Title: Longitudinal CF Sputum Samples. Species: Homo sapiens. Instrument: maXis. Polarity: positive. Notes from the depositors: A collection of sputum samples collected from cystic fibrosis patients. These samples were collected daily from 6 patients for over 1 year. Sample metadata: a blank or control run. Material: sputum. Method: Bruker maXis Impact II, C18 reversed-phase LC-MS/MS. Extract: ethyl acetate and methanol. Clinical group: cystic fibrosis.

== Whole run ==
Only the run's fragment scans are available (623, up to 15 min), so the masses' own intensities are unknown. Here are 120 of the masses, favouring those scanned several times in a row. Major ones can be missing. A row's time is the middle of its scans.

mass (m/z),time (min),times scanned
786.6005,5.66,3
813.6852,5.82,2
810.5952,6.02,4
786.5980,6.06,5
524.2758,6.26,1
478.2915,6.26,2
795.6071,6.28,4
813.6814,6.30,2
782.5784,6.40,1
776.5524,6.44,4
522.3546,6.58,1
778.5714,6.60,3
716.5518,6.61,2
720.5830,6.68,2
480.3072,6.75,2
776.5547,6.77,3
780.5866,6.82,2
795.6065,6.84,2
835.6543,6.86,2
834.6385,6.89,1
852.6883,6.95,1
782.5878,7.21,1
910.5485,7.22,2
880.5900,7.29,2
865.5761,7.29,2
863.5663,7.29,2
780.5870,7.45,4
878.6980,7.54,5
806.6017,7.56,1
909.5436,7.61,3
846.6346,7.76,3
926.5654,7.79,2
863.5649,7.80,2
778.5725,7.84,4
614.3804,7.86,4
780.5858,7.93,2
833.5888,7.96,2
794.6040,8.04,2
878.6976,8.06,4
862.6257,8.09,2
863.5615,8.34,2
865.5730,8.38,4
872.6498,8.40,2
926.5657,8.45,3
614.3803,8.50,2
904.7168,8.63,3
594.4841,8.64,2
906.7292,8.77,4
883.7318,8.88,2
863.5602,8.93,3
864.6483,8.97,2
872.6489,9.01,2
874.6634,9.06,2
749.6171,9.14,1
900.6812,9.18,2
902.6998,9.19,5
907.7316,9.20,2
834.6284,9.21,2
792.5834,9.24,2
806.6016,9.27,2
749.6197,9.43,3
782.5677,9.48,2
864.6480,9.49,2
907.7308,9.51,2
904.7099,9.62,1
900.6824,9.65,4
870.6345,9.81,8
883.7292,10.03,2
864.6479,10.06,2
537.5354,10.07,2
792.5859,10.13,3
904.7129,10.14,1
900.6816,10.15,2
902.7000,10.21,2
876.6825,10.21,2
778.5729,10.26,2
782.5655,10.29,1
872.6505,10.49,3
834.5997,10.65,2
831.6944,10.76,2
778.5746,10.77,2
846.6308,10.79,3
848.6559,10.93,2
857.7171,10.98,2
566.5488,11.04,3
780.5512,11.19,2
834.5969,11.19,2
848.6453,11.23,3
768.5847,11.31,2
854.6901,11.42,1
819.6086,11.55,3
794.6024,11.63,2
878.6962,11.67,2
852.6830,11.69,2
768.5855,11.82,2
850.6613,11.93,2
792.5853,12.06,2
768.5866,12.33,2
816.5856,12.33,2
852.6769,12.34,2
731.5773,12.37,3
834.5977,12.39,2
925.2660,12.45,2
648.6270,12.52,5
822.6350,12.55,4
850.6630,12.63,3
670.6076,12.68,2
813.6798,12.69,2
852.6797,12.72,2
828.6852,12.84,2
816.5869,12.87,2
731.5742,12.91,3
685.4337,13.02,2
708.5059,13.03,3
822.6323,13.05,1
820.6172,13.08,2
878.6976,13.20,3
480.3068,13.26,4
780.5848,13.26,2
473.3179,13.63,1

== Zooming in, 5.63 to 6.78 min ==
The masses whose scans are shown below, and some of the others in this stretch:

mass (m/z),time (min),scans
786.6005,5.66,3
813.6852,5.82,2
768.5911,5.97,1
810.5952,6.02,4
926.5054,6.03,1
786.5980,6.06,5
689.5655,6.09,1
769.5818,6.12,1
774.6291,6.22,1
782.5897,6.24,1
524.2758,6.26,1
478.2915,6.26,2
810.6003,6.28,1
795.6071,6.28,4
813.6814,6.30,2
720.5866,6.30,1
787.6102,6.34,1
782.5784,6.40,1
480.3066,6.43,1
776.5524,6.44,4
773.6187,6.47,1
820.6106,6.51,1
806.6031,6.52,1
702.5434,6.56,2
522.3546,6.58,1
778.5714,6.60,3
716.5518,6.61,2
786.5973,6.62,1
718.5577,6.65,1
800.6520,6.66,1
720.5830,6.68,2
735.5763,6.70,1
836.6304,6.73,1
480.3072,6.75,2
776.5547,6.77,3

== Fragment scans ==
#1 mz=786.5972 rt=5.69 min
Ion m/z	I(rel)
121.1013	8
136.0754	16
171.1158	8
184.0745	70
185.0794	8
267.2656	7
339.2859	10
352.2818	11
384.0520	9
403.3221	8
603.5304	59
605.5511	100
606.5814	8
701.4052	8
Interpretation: phosphatidylcholine; PC 36:2; C44H84NO8P; [M+H]+.
Annotated peaks:
606.5814 C39H76NO3+
605.5511 C39H73O4+
352.2818 C21H38NO3+
339.2859 C21H39O3+
267.2656 C18H35O+
171.1158 C13H15+
136.0754 C8H10NO+
121.1013 C9H13+

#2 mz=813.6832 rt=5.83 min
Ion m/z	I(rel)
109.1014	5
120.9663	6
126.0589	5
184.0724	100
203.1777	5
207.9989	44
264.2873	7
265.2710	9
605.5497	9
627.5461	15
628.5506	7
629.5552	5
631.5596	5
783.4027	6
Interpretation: Lipid: SM 42:2;O2 (C47H93N2O6P, [M+H]+).
Annotated peaks:
627.5461 C38H76O4P+
207.9989 C5H7NO6P+
203.1777 C15H23+
109.1014 C8H13+

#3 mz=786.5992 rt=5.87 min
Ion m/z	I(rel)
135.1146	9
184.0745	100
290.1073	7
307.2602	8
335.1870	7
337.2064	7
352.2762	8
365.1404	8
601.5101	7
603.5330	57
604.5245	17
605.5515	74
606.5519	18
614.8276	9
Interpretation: Lipid: PC 36:2 (C44H84NO8P, [M+H]+).
Annotated peaks:
605.5515 C39H73O4+
603.5330 C39H71O4+
307.2602 C20H35O2+

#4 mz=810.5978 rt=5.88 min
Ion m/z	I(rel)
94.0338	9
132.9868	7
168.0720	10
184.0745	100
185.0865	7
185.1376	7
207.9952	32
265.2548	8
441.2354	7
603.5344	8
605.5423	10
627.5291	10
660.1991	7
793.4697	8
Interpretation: Level 3: PC 38:4 | C46H84NO8P | [M+H]+.
Annotated peaks:
603.5344 C39H71O4+

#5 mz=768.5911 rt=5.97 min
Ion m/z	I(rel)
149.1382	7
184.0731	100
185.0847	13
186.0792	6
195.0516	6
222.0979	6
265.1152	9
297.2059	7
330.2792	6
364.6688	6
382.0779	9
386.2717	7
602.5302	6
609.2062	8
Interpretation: [M+H]+ of PC O-36:4, C44H82NO7P (rule-based lipid annotation).
Annotated peaks:
330.2792 C22H36NO+
297.2059 C17H29O4+

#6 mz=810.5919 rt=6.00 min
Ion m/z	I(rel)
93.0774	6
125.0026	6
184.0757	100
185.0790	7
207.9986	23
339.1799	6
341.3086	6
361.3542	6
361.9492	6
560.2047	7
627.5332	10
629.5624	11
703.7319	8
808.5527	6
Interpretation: Probably PC 38:4, C46H84NO8P, as [M+H]+. This scan alone may not settle the call. Estimated probability 0.74.
Annotated peaks:
627.5332 C41H71O4+
207.9986 C5H7NO6P+

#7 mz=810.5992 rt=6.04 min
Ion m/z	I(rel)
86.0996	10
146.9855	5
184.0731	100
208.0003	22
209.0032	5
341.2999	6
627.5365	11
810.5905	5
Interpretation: Probably PC 38:4, C46H84NO8P, as [M+H]+. Estimated probability 0.81.
Annotated peaks:
810.5905 C46H85NO8P+ (precursor)
627.5365 C41H71O4+
208.0003 C5H7NO6P+

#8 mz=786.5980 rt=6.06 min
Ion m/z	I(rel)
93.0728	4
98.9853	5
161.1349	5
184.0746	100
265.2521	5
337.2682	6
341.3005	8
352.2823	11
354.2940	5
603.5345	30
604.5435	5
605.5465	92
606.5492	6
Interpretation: [M+H]+ of PC 36:2, C44H84NO8P (rule-based lipid annotation).
Annotated peaks:
605.5465 C39H73O4+
603.5345 C39H71O4+
352.2823 C21H38NO3+
265.2521 C18H33O+
98.9853 H4O4P+

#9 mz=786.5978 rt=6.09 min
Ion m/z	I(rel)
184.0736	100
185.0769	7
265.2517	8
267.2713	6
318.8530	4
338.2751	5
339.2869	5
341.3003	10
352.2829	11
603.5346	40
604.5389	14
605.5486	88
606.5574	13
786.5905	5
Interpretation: [M+H]+ of PC 36:2, C44H84NO8P (rule-based lipid annotation).
Annotated peaks:
786.5905 C44H85NO8P+ (precursor)
605.5486 C39H73O4+
603.5346 C39H71O4+
352.2829 C21H38NO3+
339.2869 C21H39O3+
265.2517 C18H33O+

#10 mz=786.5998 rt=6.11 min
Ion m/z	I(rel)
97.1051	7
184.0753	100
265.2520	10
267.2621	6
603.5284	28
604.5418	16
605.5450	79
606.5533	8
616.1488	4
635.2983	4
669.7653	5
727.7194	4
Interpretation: Composition C44H85NO8P+; not identified further. Estimated probability 0.98. Class: Glycerophospholipids.
Annotated peaks:
606.5533 C35H77NO4P+
265.2520 C18H33O+

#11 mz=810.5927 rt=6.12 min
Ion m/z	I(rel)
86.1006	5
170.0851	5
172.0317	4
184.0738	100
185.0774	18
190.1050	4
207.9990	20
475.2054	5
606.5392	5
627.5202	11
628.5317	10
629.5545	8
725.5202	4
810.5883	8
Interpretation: Probably PC 38:4, C46H84NO8P, as [M+H]+. Estimated probability 0.74.
Annotated peaks:
725.5202 C45H74O5P+
628.5317 C40H70NO4+
207.9990 C5H7NO6P+

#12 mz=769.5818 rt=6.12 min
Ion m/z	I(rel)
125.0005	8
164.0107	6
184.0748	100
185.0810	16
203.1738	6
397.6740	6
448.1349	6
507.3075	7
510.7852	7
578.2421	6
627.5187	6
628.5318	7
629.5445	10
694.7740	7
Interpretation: Probably SM 38:4;O3, C43H81N2O7P, as [M+H]+. Estimated probability 0.74.
Annotated peaks:
628.5318 C40H70NO4+
203.1738 C10H23N2O2+
164.0107 C4H7NO4P+
125.0005 C2H6O4P+

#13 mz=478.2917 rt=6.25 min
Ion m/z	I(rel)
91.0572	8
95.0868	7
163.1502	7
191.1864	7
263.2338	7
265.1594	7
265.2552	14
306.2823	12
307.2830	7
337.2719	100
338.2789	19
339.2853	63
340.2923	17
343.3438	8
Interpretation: lysophosphatidylethanolamine; LPE 18:2; C23H44NO7P; [M+H]+.
Annotated peaks:
339.2853 C21H39O3+
338.2789 C17H41NO3P+
337.2719 C21H37O3+
263.2338 C18H31O+

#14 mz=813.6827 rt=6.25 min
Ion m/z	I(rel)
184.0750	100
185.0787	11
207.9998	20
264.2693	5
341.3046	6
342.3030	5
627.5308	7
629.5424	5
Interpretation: SM 42:2;O2, C47H93N2O6P, [M+H]+; sphingomyelin by its class-specific fragments.
Annotated peaks:
264.2693 C18H34N+
207.9998 C5H7NO6P+

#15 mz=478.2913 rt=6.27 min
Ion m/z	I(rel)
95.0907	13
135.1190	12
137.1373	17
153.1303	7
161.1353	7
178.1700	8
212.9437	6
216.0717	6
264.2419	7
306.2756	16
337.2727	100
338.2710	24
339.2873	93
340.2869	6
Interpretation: lysophosphatidylethanolamine; LPE 18:2; C23H44NO7P; [M+H]+. The chain is known only by its carbons and double bonds.
Annotated peaks:
339.2873 C21H39O3+
338.2710 C20H36NO3+
337.2727 C21H37O3+
306.2756 C20H36NO+

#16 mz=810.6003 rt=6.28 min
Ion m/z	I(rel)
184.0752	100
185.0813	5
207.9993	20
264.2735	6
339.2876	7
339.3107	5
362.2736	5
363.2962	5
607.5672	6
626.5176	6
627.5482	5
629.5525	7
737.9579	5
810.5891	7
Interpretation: Likely formula C46H84NO8P ([M+H]+, ion C46H85NO8P+). Estimated probability 0.97. Class: Glycerophospholipids.
Annotated peaks:
810.5891 C46H85NO8P+ (precursor)
629.5525 C41H73O4+
607.5672 C39H75O4+
339.2876 C21H39O3+
207.9993 C5H7NO6P+

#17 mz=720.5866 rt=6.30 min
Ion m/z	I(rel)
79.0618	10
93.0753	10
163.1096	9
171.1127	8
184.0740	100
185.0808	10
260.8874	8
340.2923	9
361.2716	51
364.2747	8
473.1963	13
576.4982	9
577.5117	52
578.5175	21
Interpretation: [M+H]+ of PC O-32:0, C40H82NO7P (rule-based lipid annotation).
Annotated peaks:
361.2716 C23H37O3+

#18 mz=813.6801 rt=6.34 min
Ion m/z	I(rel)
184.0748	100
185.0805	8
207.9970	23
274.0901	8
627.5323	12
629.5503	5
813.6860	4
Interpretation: sphingomyelin; SM 42:2;O2; C47H93N2O6P; [M+H]+.

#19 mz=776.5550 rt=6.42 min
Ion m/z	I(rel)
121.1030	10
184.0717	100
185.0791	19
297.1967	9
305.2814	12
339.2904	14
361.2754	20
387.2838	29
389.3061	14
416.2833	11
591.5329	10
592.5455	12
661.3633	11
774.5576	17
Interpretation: Tentative composition C45H79NO7P+. Estimated probability 0.57.
Annotated peaks:
591.5329 C38H71O4+
389.3061 C25H41O3+
339.2904 C21H39O3+
305.2814 C21H37O+

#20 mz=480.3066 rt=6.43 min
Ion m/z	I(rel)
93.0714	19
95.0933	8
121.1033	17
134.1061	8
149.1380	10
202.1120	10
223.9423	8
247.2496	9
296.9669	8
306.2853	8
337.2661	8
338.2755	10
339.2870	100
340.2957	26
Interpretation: Composition C23H47NO7P+; not identified further. Estimated probability 0.94. Class: Glycerophospholipids.
Annotated peaks:
339.2870 C21H39O3+

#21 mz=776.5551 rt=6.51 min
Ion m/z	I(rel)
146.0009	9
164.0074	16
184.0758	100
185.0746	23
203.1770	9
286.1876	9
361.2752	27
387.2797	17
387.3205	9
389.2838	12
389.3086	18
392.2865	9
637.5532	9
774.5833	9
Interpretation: Tentative composition C45H79NO7P+.
Annotated peaks:
637.5532 C43H73O3+
203.1770 C15H23+
146.0009 C4H5NO3P+

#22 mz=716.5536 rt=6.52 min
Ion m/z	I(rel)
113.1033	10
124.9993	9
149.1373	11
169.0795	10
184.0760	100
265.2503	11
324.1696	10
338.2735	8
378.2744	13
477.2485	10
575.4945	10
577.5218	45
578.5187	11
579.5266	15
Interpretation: Tentatively the lipid PC O-32:2 (C40H78NO7P, [M+H]+). Estimated probability 0.57.
Annotated peaks:
577.5218 C37H69O4+
378.2744 C19H41NO4P+
324.1696 C17H27NO3P+
265.2503 C18H33O+
124.9993 C2H6O4P+

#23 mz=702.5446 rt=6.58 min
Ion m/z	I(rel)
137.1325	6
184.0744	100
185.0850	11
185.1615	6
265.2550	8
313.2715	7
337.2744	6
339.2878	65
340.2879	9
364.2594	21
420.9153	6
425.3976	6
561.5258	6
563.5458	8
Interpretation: Tentative composition C39H77NO7P+. Estimated probability 0.57. Class: Glycerophospholipids.
Annotated peaks:
561.5258 C37H69O3+
425.3976 C27H53O3+
339.2878 C21H39O3+
337.2744 C21H37O3+
313.2715 C19H37O3+
137.1325 C10H17+

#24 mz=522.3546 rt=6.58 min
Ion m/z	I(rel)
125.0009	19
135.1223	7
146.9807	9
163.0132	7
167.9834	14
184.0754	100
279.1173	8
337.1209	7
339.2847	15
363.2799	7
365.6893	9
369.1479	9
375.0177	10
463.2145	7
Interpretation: Composition C26H53NO7P+; not identified further. Estimated probability 0.99. Class: Glycerophospholipids.
Annotated peaks:
125.0009 C2H6O4P+

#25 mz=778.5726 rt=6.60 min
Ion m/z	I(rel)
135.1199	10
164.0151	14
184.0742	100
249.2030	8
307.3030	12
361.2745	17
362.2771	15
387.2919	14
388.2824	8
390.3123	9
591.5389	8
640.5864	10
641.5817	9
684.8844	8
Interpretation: Tentative composition C45H81NO7P+. Estimated probability 0.74. Class: Glycerophospholipids.
Annotated peaks:
388.2824 C24H38NO3+
361.2745 C23H37O3+

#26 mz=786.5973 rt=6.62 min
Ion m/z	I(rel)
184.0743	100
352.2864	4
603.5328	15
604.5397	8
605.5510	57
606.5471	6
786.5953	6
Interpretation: phosphatidylcholine; PC 36:2; C44H84NO8P; [M+H]+.
Annotated peaks:
606.5471 C38H72NO4+
605.5510 C39H73O4+
603.5328 C39H71O4+
352.2864 C21H38NO3+

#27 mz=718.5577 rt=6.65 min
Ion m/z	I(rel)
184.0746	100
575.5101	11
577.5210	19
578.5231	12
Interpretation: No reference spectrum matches. Tentative formulas, best first: C43H76NO7+ 0.39.

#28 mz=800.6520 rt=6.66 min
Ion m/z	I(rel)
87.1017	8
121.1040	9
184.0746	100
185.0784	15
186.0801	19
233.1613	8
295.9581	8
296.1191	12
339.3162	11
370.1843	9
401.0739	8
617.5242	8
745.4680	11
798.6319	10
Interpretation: Level 3: PC O-38:2 | C46H90NO7P | [M+H]+.
Annotated peaks:
617.5242 C36H74O5P+

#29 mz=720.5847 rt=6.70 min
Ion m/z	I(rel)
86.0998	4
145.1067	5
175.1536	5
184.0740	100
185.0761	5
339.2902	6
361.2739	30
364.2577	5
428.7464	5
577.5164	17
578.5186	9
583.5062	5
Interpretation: Lipid: PC O-32:0 (C40H82NO7P, [M+H]+).
Annotated peaks:
583.5062 C39H67O3+
577.5164 C37H69O4+
364.2577 C18H39NO4P+
361.2739 C23H37O3+
339.2902 C21H39O3+

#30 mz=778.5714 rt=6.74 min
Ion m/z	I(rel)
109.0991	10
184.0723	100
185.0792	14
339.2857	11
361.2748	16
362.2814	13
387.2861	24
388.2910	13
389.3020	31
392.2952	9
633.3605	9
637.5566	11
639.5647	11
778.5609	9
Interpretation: Tentative composition C45H81NO7P+. Estimated probability 0.74. Class: Glycerophospholipids.
Annotated peaks:
637.5566 C43H73O3+
392.2952 C27H38NO+
389.3020 C25H41O3+
387.2861 C25H39O3+
361.2748 C23H37O3+
339.2857 C21H39O3+

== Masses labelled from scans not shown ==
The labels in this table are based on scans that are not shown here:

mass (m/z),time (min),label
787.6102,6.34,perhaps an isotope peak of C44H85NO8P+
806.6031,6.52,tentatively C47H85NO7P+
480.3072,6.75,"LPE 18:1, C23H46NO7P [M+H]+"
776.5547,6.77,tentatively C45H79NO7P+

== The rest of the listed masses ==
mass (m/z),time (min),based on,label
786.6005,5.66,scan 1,"PC 36:2, C44H84NO8P [M+H]+"
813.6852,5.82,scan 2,"SM 42:2;O2, C47H93N2O6P [M+H]+"
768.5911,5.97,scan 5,"PC O-36:4, C44H82NO7P [M+H]+"
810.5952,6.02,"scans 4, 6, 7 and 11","PC 38:4, C46H84NO8P [M+H]+"
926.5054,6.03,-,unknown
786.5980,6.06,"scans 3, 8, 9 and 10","PC 36:2, C44H84NO8P [M+H]+"
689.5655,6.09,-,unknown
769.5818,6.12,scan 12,"likely SM 38:4;O3, C43H81N2O7P [M+H]+"
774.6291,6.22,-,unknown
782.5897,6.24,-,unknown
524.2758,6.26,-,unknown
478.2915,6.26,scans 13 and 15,"LPE 18:2, C23H44NO7P [M+H]+"
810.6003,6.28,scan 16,probably C46H84NO8P [M+H]+
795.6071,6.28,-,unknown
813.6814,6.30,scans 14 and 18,"SM 42:2;O2, C47H93N2O6P [M+H]+"
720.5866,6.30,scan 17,"PC O-32:0, C40H82NO7P [M+H]+"
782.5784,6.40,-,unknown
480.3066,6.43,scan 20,C23H47NO7P+
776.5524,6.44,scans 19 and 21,tentatively C45H79NO7P+
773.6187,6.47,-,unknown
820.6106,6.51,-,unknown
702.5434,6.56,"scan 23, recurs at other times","tentatively C39H77NO7P+ (perhaps background, or a peak's tail)"
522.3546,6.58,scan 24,C26H53NO7P+
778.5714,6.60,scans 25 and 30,tentatively C45H81NO7P+
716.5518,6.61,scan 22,"tentatively PC O-32:2, C40H78NO7P [M+H]+"
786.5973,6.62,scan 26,"PC 36:2, C44H84NO8P [M+H]+"
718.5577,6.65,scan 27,unknown
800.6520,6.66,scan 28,"PC O-38:2, C46H90NO7P [M+H]+"
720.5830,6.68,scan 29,"PC O-32:0, C40H82NO7P [M+H]+"
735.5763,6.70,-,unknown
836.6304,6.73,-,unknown